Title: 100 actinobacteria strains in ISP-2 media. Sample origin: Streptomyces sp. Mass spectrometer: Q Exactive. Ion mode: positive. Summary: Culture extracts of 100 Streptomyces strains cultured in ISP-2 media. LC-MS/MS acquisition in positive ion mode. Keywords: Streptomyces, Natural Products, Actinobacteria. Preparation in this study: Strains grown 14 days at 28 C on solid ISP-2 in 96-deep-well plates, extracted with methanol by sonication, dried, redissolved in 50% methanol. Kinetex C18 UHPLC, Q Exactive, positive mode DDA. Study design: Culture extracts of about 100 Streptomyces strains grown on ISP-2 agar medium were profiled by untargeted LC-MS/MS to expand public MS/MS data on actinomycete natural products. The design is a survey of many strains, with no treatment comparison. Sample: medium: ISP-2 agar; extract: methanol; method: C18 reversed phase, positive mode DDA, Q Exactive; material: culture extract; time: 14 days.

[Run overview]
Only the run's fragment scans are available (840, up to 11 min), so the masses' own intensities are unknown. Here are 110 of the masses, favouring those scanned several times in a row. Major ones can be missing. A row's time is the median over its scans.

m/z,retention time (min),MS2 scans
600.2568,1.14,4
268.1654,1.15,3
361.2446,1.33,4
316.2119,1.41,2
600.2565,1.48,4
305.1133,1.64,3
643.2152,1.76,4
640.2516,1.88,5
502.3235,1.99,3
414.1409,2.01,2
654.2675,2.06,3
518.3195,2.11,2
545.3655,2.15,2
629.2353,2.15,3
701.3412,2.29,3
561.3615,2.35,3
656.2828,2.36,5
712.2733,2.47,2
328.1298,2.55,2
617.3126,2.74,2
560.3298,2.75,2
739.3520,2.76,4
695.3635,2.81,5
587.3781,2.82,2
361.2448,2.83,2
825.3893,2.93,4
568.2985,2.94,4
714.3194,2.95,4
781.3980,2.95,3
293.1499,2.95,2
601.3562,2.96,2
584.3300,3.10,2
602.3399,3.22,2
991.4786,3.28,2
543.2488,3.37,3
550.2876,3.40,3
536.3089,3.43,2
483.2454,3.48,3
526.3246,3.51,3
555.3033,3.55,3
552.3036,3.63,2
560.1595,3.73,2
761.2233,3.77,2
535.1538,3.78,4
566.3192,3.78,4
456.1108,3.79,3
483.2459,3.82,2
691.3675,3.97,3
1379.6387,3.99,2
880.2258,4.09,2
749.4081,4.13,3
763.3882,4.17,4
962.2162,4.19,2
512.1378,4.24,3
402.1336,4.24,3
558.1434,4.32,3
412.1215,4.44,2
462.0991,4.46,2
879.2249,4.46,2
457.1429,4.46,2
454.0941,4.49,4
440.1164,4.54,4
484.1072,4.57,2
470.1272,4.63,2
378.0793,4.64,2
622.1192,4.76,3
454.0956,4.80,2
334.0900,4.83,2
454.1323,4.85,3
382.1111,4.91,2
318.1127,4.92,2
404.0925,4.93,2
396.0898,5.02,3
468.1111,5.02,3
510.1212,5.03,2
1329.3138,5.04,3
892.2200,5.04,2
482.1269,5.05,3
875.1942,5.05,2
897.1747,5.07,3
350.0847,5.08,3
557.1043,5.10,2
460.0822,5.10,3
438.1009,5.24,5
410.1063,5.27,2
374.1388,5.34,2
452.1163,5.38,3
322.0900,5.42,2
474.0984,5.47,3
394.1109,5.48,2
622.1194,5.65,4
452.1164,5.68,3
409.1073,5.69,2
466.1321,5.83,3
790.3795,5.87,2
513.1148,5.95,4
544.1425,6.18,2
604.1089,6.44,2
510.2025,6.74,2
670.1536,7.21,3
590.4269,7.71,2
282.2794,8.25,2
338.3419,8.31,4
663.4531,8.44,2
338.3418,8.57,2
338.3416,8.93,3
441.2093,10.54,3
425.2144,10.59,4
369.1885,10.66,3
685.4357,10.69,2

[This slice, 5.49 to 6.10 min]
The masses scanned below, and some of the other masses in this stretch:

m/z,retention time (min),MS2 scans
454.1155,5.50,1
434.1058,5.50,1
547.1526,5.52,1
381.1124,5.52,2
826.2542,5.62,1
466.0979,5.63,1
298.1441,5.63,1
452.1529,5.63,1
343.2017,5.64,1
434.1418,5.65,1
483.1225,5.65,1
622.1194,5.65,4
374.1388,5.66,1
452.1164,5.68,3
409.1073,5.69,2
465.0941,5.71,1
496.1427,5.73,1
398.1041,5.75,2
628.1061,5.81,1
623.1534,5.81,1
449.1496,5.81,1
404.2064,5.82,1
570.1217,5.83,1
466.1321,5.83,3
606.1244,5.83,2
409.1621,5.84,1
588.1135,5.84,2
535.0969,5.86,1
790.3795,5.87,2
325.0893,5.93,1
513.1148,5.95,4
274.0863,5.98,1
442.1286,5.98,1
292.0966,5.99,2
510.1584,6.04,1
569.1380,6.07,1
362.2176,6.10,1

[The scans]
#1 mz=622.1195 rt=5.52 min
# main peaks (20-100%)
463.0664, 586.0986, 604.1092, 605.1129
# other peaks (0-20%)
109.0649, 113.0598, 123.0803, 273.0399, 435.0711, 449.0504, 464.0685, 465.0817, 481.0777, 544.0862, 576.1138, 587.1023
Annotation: Likely formula C30H23NO14 ([M+H]+, ion C30H24NO14+).
Assigned peaks:
273.0399 C14H9O6+
435.0711 C23H15O9+
463.0664 C24H15O10+
481.0777 C24H17O11+
586.0986 C30H20NO12+ (loss of 2 H2O)
604.1092 C30H22NO13+ (loss of H2O)

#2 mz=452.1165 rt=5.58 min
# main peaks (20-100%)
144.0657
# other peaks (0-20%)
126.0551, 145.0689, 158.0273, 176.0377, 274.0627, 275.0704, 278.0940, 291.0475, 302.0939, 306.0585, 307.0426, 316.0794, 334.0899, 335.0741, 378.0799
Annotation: Likely formula C24H21NO6S ([M+H]+, ion C24H22NO6S+). A better scan would help confirm this.
Assigned peaks:
126.0551 C6H8NO2+
144.0657 C6H10NO3+
275.0704 C18H11O3+
291.0475 C18H11O2S+
307.0426 C18H11O3S+
334.0899 C20H16NO2S+
335.0741 C20H15O3S+
378.0799 C21H16NO4S+ (loss of C3H6O2)

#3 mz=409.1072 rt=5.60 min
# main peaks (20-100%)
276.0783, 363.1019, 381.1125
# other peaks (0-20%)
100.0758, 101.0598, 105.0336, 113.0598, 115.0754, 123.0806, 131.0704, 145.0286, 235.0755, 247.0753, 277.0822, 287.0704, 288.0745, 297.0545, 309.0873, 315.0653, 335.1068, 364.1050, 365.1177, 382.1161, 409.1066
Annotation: Likely formula C26H16O5 ([M+H]+, ion C26H17O5+).
Assigned peaks:
105.0336 C7H5O+
145.0286 C9H5O2+
276.0783 C18H12O3+•
287.0704 C19H11O3+
315.0653 C20H11O4+ (loss of C6H6O)
363.1019 C25H15O3+ (loss of CH2O2)
381.1125 C25H17O4+ (loss of CO)
409.1066 precursor

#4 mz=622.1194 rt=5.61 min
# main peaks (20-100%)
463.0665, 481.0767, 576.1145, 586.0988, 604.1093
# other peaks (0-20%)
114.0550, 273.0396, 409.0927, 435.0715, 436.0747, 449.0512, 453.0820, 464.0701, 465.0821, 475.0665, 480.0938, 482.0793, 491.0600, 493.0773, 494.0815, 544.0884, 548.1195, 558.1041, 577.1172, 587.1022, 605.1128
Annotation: Likely formula C30H23NO14 ([M+H]+, ion C30H24NO14+).
Assigned peaks:
273.0396 C14H9O6+
435.0715 C23H15O9+
453.0820 C23H17O10+
463.0665 C24H15O10+
465.0821 C24H17O10+
475.0665 C25H15O10+
481.0767 C24H17O11+
493.0773 C25H17O11+
548.1195 C28H22NO11+ (loss of C2H2O3)
558.1041 C29H20NO11+ (loss of CH2O2 + H2O)
576.1145 C29H22NO12+ (loss of CH2O2)
586.0988 C30H20NO12+ (loss of 2 H2O)
604.1093 C30H22NO13+ (loss of H2O)

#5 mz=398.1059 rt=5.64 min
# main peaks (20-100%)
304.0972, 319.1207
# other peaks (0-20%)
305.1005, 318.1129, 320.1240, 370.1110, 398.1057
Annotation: Best ion formula, uncertain: C21H20NO5S+.
Possible structures for C21H19NO5S [M+H]+ (probability):
CC(C)(O)C#Cc1ccc2c(=O)c(-c3ccc(NS(C)(=O)=O)cc3)coc2c1, p=17%
CCn1cc(C=C2Oc3c(ccc(OS(C)(=O)=O)c3C)C2=O)c2ccccc21, p=6%
not listed, p=77%
Assigned peaks:
304.0972 C19H14NO3+ (loss of C2H6O2S)
319.1207 C20H17NO3+•
398.1057 precursor

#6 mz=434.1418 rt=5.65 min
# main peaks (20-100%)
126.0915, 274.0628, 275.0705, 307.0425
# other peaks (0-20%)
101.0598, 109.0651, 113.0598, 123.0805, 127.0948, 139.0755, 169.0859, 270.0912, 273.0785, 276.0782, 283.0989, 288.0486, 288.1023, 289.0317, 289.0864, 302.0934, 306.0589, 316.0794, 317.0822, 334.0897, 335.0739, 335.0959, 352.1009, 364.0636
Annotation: Tentative formulas, best first: C25H24NO4S+, score 0.68. The first would be C25H23NO4S as [M+H]+. If C25H24NO4S+: assigned product ions: 364.0636 C20H14NO4S+, 352.1009 C20H18NO3S+, 335.0739 C20H15O3S+, 334.0897 C20H16NO2S+, 316.0794 C20H14NOS+, 307.0425 C18H11O3S+, 306.0589 C18H12NO2S+, 289.0864 C19H13O3+, 288.1023 C19H14NO2+, 288.0486 C18H10NOS+, 275.0705 C18H11O3+, 270.0912 C19H12NO+, 169.0859 C9H13O3+, 139.0755 C8H11O2+, 126.0915 C7H12NO+, 123.0805 C8H11O+, 113.0598 C6H9O2+, 109.0651 C7H9O+, 101.0598 C5H9O2+. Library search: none.

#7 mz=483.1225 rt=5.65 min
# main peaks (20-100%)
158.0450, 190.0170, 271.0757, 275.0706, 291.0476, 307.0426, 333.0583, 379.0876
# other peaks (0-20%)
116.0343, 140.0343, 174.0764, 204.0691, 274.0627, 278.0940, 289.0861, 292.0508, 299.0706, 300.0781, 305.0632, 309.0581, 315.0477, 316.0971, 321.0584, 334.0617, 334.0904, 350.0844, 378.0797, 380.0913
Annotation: Tentative formulas, best first: C24H23N2O7S+, score 0.60. The first would be C24H22N2O7S as [M+H]+. If C24H23N2O7S+: fragments: 378.0797 C21H16NO4S+, 350.0844 C20H16NO3S+, 334.0904 C20H16NO2S+, 333.0583 C20H13O3S+, 321.0584 C19H13O3S+, 316.0971 C20H14NO3+, 315.0477 C20H11O2S+, 309.0581 C18H13O3S+, 307.0426 C18H11O3S+, 305.0632 C19H13O2S+, 291.0476 C18H11O2S+, 204.0691 C8H14NO3S+, 190.0170 C6H8NO4S+, 174.0764 C7H12NO4+, 158.0450 C6H8NO4+, 140.0343 C6H6NO3+, 116.0343 C4H6NO3+. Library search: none.

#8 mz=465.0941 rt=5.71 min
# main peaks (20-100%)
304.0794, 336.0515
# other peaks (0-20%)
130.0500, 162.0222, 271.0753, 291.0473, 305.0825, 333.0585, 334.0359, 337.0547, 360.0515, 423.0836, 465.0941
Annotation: Losses from the precursor: C5H7NO3 to 336.0515. Fragments with one fitting formula: 130.0500 C5H8NO3+. Tentative formulas, best first: C18H22N2NaO9S+, score 0.12. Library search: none.

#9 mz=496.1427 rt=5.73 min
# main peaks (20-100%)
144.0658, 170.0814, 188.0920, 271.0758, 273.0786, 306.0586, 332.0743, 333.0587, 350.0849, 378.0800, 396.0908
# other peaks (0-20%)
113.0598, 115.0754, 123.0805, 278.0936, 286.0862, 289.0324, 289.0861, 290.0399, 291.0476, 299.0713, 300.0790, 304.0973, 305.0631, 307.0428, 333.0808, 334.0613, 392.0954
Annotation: Losses from the precursor: C6H10O4 to 350.0849. Tentative formulas, best first: C26H26NO7S+, score 0.82. The first would be C26H25NO7S as [M+H]+. If C26H26NO7S+: fragment formulas: 396.0908 C21H18NO5S+, 392.0954 C22H18NO4S+, 378.0800 C21H16NO4S+, 350.0849 C20H16NO3S+, 333.0587 C20H13O3S+, 332.0743 C20H14NO2S+, 307.0428 C18H11O3S+, 306.0586 C18H12NO2S+, 305.0631 C19H13O2S+, 304.0973 C19H14NO3+, 299.0713 C20H11O3+, 291.0476 C18H11O2S+, 289.0861 C19H13O3+, 286.0862 C19H12NO2+, 271.0758 C19H11O2+, 188.0920 C8H14NO4+, 170.0814 C8H12NO3+, 144.0658 C6H10NO3+, 123.0805 C8H11O+, 115.0754 C6H11O2+, 113.0598 C6H9O2+. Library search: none.

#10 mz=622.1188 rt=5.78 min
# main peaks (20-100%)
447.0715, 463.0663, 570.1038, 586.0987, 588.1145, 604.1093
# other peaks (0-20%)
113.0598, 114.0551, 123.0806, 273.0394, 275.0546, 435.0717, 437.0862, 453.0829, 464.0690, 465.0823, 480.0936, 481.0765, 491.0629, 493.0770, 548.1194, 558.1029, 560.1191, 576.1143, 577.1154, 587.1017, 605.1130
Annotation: Likely formula C30H23NO14 ([M+H]+, ion C30H24NO14+).
Assigned peaks:
273.0394 C14H9O6+
435.0717 C23H15O9+
447.0715 C24H15O9+
453.0829 C23H17O10+
463.0663 C24H15O10+
465.0823 C24H17O10+
481.0765 C24H17O11+
493.0770 C25H17O11+
576.1143 C29H22NO12+ (loss of CH2O2)
586.0987 C30H20NO12+ (loss of 2 H2O)
604.1093 C30H22NO13+ (loss of H2O)

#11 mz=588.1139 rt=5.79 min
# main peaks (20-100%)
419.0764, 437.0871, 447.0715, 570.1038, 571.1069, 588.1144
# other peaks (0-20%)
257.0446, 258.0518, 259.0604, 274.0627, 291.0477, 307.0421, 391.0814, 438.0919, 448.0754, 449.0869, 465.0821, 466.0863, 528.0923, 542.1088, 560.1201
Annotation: Best ion formula, uncertain: C30H22NO12+.
Assigned peaks:
257.0446 C14H9O5+
259.0604 C14H11O5+
419.0764 C23H15O8+
437.0871 C23H17O9+
447.0715 C24H15O9+
465.0821 C24H17O10+
570.1038 C30H20NO11+ (loss of H2O)
588.1144 precursor

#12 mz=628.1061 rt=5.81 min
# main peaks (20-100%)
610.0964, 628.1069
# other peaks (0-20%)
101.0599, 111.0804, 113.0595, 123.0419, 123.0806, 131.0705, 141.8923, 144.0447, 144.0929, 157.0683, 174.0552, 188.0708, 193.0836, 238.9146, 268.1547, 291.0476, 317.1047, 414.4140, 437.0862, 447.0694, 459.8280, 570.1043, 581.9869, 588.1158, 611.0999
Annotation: Likely formula C30H23NO13 ([M+Na]+, ion C30H23NNaO13+). This ion alone may not settle the call.
Assigned peaks:
101.0599 C5H9O2+
123.0806 C8H11O+
174.0552 C10H8NO2+
188.0708 C11H10NO2+
447.0694 C22H16NaO9+
570.1043 C30H20NO11+
588.1158 C30H22NO12+ (loss of HNaO)
610.0964 C30H21NNaO12+ (loss of H2O)
628.1069 precursor

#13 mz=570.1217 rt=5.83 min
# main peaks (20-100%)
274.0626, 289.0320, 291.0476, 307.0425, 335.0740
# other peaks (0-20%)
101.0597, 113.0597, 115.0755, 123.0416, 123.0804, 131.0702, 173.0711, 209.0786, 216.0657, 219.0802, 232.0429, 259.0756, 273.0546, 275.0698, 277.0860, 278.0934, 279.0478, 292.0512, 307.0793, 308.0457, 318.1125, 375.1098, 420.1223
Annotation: Fragments with one fitting formula: 123.0804 C8H11O+, 101.0597 C5H9O2+. Tentative formulas, best first: C31H24NO8S+, score 0.28. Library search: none.

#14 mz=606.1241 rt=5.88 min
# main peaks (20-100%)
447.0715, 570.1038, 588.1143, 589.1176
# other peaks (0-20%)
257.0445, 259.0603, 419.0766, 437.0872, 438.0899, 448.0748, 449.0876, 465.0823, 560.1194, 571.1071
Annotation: Appears at about the same time as scan 12, and together they fit one molecule, C30H23NO13, as [M+Na]+ there and [M+H]+ here. The ion is then C30H24NO13+.
Assigned peaks:
257.0445 C14H9O5+
259.0603 C14H11O5+
419.0766 C23H15O8+
437.0872 C23H17O9+
447.0715 C24H15O9+
465.0823 C24H17O10+
570.1038 C30H20NO11+ (loss of 2 H2O)
588.1143 C30H22NO12+ (loss of H2O)

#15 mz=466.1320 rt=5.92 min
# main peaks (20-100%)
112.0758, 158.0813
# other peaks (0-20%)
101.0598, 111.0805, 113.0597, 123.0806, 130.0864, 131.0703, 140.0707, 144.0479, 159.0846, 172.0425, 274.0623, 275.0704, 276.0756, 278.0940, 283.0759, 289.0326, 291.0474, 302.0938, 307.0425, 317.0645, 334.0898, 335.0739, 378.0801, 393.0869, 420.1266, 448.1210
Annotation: Tentative formulas, best first: C25H24NO6S+, score 0.73. The first would be C25H23NO6S as [M+H]+. If C25H24NO6S+: peaks explained: 378.0801 C21H16NO4S+, 335.0739 C20H15O3S+, 334.0898 C20H16NO2S+, 307.0425 C18H11O3S+, 291.0474 C18H11O2S+, 275.0704 C18H11O3+, 158.0813 C7H12NO3+, 140.0707 C7H10NO2+, 123.0806 C8H11O+, 113.0597 C6H9O2+, 112.0758 C6H10NO+. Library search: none.

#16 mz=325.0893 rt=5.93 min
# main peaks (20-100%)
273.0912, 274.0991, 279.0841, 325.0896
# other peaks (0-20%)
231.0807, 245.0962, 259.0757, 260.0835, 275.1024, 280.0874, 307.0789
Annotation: C19H17O3S+ fits the precursor's mass; [M+H]+ of C19H16O3S. Structure not assigned.
Assigned peaks:
231.0807 C17H11O+ (loss of C2H6O2S)
259.0757 C18H11O2+
260.0835 C18H12O2+•
273.0912 C19H13O2+
274.0991 C19H14O2+•
279.0841 C18H15OS+ (loss of CH2O2)
307.0789 C19H15O2S+ (loss of H2O)
325.0896 precursor

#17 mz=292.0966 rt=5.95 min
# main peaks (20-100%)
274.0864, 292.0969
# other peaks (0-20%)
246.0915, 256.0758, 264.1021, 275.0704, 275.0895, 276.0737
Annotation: Likely formula C18H13NO3 ([M+H]+, ion C18H14NO3+).
Assigned peaks:
246.0915 C17H12NO+ (loss of CH2O2)
264.1021 C17H14NO2+ (loss of CO)
274.0864 C18H12NO2+ (loss of H2O)
275.0704 C18H11O3+ (loss of NH3)
292.0969 precursor

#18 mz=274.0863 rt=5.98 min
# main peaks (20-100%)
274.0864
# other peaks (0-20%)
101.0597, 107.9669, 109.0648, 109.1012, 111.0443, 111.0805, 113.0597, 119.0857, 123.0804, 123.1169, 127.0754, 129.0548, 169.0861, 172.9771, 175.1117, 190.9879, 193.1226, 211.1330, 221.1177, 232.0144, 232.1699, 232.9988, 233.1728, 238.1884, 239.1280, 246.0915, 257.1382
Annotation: The ion is C18H12NO2+. This ion alone may not settle the call.

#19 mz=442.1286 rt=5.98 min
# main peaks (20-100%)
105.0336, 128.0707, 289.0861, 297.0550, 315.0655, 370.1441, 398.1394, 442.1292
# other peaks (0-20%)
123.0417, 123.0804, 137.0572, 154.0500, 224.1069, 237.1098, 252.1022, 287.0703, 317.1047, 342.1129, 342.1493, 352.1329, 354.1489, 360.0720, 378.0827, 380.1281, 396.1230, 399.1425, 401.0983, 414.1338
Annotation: Losses from the precursor: CO to 414.1338, CO2 to 398.1394, CH2O2 to 396.1230. Tentative formulas, best first: C26H20NO6+, score 0.84; C18H24N3O8S+, score 0.12. The first would be C26H19NO6 as [M+H]+. If C26H20NO6+: peaks explained: 414.1338 C25H20NO5+, 398.1394 C25H20NO4+, 396.1230 C25H18NO4+, 380.1281 C25H18NO3+, 370.1441 C24H20NO3+, 354.1489 C24H20NO2+, 352.1329 C24H18NO2+, 342.1493 C23H20NO2+, 342.1129 C22H16NO3+, 315.0655 C20H11O4+, 289.0861 C19H13O3+, 287.0703 C19H11O3+, 252.1022 C16H14NO2+, 224.1069 C15H14NO+, 154.0500 C7H8NO3+, 128.0707 C6H10NO2+, 123.0804 C8H11O+, 105.0336 C7H5O+. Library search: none.

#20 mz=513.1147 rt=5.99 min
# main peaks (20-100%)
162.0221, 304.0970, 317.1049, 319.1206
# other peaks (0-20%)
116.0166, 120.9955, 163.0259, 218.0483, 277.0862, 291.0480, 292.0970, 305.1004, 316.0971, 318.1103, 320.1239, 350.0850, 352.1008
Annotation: Best ion formula, uncertain: C25H25N2O6S2+.
Assigned peaks:
162.0221 C5H8NO3S+
292.0970 C18H14NO3+
304.0970 C19H14NO3+
350.0850 C20H16NO3S+

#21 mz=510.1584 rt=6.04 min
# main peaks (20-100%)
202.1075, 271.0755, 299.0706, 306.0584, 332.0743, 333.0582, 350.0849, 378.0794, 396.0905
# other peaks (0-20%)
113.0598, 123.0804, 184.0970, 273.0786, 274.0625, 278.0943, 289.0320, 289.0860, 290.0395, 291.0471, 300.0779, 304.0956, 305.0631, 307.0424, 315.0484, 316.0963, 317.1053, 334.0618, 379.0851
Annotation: Tentative formulas, best first: C27H28NO7S+, score 0.86. The first would be C27H27NO7S as [M+H]+. If C27H28NO7S+: peaks explained: 396.0905 C21H18NO5S+, 378.0794 C21H16NO4S+, 350.0849 C20H16NO3S+, 333.0582 C20H13O3S+, 332.0743 C20H14NO2S+, 317.1053 C14H21O6S+, 316.0963 C20H14NO3+, 315.0484 C20H11O2S+, 307.0424 C18H11O3S+, 306.0584 C18H12NO2S+, 305.0631 C19H13O2S+, 299.0706 C20H11O3+, 291.0471 C18H11O2S+, 289.0860 C19H13O3+, 271.0755 C19H11O2+, 202.1075 C9H16NO4+, 184.0970 C9H14NO3+, 123.0804 C8H11O+, 113.0598 C6H9O2+. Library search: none.

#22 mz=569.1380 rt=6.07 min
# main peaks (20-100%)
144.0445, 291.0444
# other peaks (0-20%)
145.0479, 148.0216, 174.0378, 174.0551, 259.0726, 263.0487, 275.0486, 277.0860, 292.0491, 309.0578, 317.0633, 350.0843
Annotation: Tentative formulas, best first: C31H25N2O7S+, score 0.32; C25H26N2NaO12+, score 0.13. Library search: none.

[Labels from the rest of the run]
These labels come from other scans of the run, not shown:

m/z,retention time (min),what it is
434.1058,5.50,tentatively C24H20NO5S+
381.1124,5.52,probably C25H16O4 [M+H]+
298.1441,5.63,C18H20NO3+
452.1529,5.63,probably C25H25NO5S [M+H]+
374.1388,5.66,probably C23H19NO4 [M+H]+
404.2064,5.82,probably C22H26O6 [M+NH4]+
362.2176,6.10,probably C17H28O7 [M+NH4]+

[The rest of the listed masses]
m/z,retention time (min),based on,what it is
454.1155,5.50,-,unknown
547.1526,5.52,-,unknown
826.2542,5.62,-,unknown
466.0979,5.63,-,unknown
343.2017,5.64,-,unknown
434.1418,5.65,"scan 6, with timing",probably [M+H-H2O]+ of the molecule that gives 452.1529 (C25H25NO5S)
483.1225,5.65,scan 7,unknown
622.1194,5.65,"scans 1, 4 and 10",probably C30H23NO14 [M+H]+
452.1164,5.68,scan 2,probably C24H21NO6S [M+H]+
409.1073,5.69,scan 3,probably C26H16O5 [M+H]+
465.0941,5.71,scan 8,unknown
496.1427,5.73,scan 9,unknown
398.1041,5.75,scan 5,tentatively C21H20NO5S+
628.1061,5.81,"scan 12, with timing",probably [M+Na]+ of the molecule that gives 606.1244 (C30H23NO13)
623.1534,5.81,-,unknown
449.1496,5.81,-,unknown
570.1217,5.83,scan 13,unknown
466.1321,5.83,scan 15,unknown
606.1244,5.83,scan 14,probably C30H23NO13 [M+H]+
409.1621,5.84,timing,probably [M+Na]+ of the molecule that gives 404.2064 (C22H26O6)
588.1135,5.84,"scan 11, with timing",probably [M+H-H2O]+ of the molecule that gives 606.1244 (C30H23NO13)
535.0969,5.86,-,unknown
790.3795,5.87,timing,probably [2M+NH4]+ of the molecule that gives 404.2064 (C22H26O6)
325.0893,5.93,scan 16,probably C19H16O3S [M+H]+
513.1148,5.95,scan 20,tentatively C25H25N2O6S2+
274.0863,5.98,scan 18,probably C18H12NO2+
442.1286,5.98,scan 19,unknown
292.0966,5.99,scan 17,probably C18H13NO3 [M+H]+
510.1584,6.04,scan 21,unknown
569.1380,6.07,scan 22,unknown

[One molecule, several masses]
- At 5.63 min, 2 masses probably come from one molecule, C25H25NO5S: 452.1529 [M+H]+ and 434.1418 [M+H-H2O]+.
- At 5.82 min, 3 masses probably come from one molecule, C22H26O6: 404.2064 [M+NH4]+, 409.1621 [M+Na]+ and 790.3795 [2M+NH4]+.
- At 5.83 min, 3 masses probably come from one molecule, C30H23NO13: 606.1244 [M+H]+, 628.1061 [M+Na]+ and 588.1135 [M+H-H2O]+.